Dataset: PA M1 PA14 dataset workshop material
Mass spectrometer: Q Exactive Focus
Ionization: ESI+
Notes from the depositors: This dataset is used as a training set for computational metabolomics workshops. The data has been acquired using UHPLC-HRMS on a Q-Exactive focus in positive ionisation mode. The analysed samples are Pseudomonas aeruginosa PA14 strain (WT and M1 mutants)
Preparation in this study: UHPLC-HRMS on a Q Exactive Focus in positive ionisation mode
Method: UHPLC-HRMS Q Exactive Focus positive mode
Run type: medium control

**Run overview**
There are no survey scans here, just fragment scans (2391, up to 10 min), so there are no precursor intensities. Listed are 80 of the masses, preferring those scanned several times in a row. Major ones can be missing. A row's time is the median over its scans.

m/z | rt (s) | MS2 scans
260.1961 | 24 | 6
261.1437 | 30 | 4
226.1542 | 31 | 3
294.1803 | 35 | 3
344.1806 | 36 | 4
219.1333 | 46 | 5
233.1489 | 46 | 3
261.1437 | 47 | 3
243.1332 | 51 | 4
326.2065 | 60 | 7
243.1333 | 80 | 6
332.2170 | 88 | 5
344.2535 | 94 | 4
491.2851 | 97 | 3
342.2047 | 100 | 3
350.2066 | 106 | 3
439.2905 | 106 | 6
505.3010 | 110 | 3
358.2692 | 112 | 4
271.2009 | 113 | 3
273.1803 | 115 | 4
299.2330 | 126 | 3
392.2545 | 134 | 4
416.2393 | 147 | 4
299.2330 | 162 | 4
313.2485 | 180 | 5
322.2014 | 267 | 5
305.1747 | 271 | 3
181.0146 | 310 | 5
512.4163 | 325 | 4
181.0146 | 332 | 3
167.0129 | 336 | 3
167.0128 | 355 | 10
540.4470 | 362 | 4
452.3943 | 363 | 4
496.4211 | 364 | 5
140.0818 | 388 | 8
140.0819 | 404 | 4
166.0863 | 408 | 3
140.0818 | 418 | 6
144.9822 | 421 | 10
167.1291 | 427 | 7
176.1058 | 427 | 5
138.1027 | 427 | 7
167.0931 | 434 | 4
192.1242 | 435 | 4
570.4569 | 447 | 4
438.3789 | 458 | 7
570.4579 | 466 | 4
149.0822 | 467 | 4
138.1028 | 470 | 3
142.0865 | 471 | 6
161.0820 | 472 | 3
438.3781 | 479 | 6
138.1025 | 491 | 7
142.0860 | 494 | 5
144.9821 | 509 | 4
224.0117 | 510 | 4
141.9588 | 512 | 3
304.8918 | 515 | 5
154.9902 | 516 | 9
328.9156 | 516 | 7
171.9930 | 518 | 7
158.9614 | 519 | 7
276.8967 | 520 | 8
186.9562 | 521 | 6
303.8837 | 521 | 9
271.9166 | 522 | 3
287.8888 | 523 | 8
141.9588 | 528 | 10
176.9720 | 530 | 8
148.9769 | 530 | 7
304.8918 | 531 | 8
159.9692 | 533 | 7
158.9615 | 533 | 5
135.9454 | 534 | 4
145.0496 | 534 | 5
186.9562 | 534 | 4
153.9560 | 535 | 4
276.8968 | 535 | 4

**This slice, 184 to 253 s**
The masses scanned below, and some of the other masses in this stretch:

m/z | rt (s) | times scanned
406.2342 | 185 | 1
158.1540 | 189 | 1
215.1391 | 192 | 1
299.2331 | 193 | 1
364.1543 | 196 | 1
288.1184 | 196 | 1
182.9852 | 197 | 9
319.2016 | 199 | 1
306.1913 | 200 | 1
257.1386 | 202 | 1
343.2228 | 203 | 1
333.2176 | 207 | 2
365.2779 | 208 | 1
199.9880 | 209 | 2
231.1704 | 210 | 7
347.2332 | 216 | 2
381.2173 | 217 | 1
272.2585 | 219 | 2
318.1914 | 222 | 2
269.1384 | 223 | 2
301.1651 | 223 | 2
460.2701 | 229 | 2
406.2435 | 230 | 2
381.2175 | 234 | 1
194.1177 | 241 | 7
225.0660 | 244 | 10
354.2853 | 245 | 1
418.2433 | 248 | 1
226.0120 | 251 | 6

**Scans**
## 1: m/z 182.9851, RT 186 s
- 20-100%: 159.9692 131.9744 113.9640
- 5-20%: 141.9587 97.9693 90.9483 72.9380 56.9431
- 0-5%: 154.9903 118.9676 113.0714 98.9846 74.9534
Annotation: Reads as inorganic or metal-containing ion.

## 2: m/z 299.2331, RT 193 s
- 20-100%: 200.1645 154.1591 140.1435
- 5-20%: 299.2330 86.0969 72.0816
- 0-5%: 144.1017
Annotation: Best ion formula, uncertain: C16H31N2O3+.
Peaks:
- m/z 72.0816 C4H10N+
- m/z 86.0969 C5H12N+
- m/z 140.1435 C9H18N+ (C7H13NO3 lost)
- m/z 154.1591 C10H20N+ (C6H11NO3 lost)
- m/z 200.1645 C11H22NO2+ (C5H9NO lost)
- m/z 299.2330 precursor

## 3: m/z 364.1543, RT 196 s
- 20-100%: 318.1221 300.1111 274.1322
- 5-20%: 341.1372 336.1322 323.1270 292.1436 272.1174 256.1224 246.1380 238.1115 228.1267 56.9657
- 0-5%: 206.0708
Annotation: Reads as metal adduct ion.

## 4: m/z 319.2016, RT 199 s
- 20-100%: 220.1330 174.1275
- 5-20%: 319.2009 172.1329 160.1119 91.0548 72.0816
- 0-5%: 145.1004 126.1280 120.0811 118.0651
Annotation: Best ion formula, uncertain: C18H27N2O3+.
Peaks:
- m/z 72.0816 C4H10N+
- m/z 91.0548 C7H7+
- m/z 160.1119 C11H14N+ (C7H13NO3 lost)
- m/z 172.1329 C9H18NO2+ (C9H9NO lost)
- m/z 174.1275 C12H16N+ (C6H11NO3 lost)
- m/z 220.1330 C13H18NO2+ (C5H9NO lost)
- m/z 319.2009 precursor

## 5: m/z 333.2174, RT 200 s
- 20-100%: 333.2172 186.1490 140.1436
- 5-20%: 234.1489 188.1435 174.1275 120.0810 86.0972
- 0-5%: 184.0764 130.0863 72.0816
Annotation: Small ions: 174.1275 C12H16N+, 140.1436 C9H18N+, 120.0810 C8H10N+. Formula candidates: C19H29N2O3+ 0.48. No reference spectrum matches.

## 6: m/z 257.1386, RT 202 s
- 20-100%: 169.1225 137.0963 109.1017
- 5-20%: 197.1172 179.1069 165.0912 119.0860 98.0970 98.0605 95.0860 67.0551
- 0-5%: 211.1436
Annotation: Ion C13H21O5+, likely [M+H]+ of C13H20O5; structure open.
Peaks:
- m/z 67.0551 C5H7+ (C8H14O5 lost)
- m/z 95.0860 C7H11+ (C6H10O5 lost)
- m/z 109.1017 C8H13+ (C5H8O5 lost)
- m/z 119.0860 C9H11+ (C4H10O5 lost)
- m/z 137.0963 C9H13O+ (C4H8O4 lost)
- m/z 165.0912 C10H13O2+ (C3H8O3 lost)
- m/z 169.1225 C10H17O2+ (C3H4O3 lost)
- m/z 179.1069 C11H15O2+ (C2H6O3 lost)
- m/z 197.1172 C11H17O3+ (C2H4O2 lost)

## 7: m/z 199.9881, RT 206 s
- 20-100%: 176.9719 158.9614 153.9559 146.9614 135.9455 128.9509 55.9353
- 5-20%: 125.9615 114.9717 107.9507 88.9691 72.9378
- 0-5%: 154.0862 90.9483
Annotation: Reads as inorganic or metal-containing ion.

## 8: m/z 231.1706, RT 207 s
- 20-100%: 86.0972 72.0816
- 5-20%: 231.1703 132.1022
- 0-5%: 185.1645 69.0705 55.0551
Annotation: Tentatively ValylIsoleucine, CCC(C)C(NC(=O)C(N)C(C)C)C(=O)O or a related isomer (C11H22N2O3, [M+H]+).
Peaks:
- m/z 55.0551 C4H7+ (C7H16N2O3 lost)
- m/z 72.0816 C4H10N+ (C7H13NO3 lost)
- m/z 86.0972 C5H12N+ (C6H11NO3 lost)
- m/z 132.1022 C6H14NO2+ (C5H9NO lost)
- m/z 231.1703 precursor

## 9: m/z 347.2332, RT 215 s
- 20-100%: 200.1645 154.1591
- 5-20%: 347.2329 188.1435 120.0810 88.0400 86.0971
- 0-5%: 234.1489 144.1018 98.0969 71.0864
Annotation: Best ion formula, uncertain: C20H31N2O3+.
Peaks:
- m/z 86.0971 C5H12N+
- m/z 88.0400 C3H6NO2+
- m/z 120.0810 C8H10N+
- m/z 154.1591 C10H20N+ (C10H11NO3 lost)
- m/z 188.1435 C13H18N+ (C7H13NO3 lost)
- m/z 200.1645 C11H22NO2+ (C9H9NO lost)
- m/z 347.2329 precursor

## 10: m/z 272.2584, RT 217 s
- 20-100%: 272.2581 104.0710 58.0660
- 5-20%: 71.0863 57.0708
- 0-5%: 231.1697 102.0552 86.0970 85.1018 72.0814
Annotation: Small ions: 104.0710 C4H10NO2+, 86.0970 C5H12N+, 85.1018 C6H13+. No formula scored well. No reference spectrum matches.

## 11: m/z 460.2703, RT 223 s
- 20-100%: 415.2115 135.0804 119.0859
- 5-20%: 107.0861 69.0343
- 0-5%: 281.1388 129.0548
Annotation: Small ions: 135.0804 C9H11O+, 119.0859 C9H11+, 107.0861 C8H11+. No formula scored well. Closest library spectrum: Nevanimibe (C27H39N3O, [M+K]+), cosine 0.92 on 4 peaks; too weak to name it.

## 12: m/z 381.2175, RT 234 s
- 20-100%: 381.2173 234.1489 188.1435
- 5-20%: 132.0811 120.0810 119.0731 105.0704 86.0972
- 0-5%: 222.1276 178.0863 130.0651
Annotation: Small ions: 132.0811 C9H10N+, 120.0810 C8H10N+, 105.0704 C8H9+. Formula candidates: C23H29N2O3+ 0.28. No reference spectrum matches.

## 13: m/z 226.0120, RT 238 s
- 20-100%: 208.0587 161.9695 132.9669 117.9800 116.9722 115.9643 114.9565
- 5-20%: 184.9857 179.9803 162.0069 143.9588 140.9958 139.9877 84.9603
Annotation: Reads as inorganic or metal-containing ion.

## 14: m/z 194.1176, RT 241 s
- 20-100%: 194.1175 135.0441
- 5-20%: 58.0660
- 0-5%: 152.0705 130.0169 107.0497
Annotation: [M]+ of C11H16NO2; best candidate, uncertain: (4-carboxyphenyl)methyl-trimethylazanium, C[N+](C)(C)Cc1ccc(C(=O)O)cc1.
Possible structures for C11H16NO2 [M]+ (probability):
- 58% (4-carboxyphenyl)methyl-trimethylazanium, C[N+](C)(C)Cc1ccc(C(=O)O)cc1
- 6% (3-carboxyphenyl)methyl-trimethylazanium, C[N+](C)(C)Cc1cccc(C(=O)O)c1
- 36% other
Peaks:
- m/z 58.0660 C3H8N+ (C8H8O2 lost)
- m/z 107.0497 C7H7O+ (C4H9NO lost)
- m/z 135.0441 C8H7O2+ (C3H9N lost)
- m/z 194.1175 precursor

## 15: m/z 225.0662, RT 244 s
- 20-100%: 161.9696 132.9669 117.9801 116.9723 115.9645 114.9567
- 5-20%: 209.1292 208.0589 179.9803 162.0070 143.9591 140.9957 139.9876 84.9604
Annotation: Reads as inorganic or metal-containing ion.

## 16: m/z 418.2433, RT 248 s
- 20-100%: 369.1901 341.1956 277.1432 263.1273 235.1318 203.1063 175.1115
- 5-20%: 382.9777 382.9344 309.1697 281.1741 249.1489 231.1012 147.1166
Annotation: Ion C20H36NO8+, likely [M+NH4]+ of C20H32O8; structure open.
Peaks:
- m/z 147.1166 C11H15+
- m/z 175.1115 C12H15O+
- m/z 203.1063 C13H15O2+
- m/z 281.1741 C16H25O4+ (C4H11NO4 lost)
- m/z 309.1697 C17H25O5+
- m/z 341.1956 C18H29O6+ (C2H7NO2 lost)
- m/z 369.1901 C19H29O7+

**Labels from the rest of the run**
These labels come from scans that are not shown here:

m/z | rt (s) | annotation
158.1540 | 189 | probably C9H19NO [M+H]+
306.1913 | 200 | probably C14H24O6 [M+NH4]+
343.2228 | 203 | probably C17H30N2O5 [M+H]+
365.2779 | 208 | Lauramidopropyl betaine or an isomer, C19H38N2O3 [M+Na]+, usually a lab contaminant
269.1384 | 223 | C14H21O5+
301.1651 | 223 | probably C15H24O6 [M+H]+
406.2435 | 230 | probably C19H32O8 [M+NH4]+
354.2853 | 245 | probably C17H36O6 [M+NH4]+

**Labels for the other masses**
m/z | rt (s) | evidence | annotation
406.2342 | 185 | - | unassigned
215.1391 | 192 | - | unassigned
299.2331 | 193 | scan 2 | tentatively C16H31N2O3+
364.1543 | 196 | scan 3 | probably a metal adduct ion
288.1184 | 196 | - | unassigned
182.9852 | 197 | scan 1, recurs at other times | probably an inorganic or metal-containing ion (perhaps background, or a peak's tail)
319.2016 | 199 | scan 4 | tentatively C18H27N2O3+
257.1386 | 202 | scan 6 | probably C13H20O5 [M+H]+
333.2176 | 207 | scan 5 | unassigned
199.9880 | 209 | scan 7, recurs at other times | probably an inorganic or metal-containing ion (perhaps background, or a peak's tail)
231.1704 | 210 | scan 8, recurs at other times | tentatively ValylIsoleucine or an isomer, C11H22N2O3 [M+H]+ (perhaps background, or a peak's tail)
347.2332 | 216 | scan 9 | tentatively C20H31N2O3+
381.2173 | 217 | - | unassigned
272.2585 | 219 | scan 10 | unassigned
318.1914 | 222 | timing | probably [M+NH4]+ of the molecule that gives 301.1651 (C15H24O6)
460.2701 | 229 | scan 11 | unassigned
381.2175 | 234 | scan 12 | unassigned
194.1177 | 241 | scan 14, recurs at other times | tentatively (4-carboxyphenyl)methyl-trimethylazanium, C11H16NO2 [M]+, usually a lab contaminant (perhaps background, or a peak's tail)
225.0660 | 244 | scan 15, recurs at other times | probably an inorganic or metal-containing ion (perhaps background, or a peak's tail)
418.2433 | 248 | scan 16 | probably C20H32O8 [M+NH4]+
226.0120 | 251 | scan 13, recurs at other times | probably an inorganic or metal-containing ion (perhaps background, or a peak's tail)

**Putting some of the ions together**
- At 223 s, 2 masses probably come from one molecule, C15H24O6: 301.1651 [M+H]+ and 318.1914 [M+NH4]+.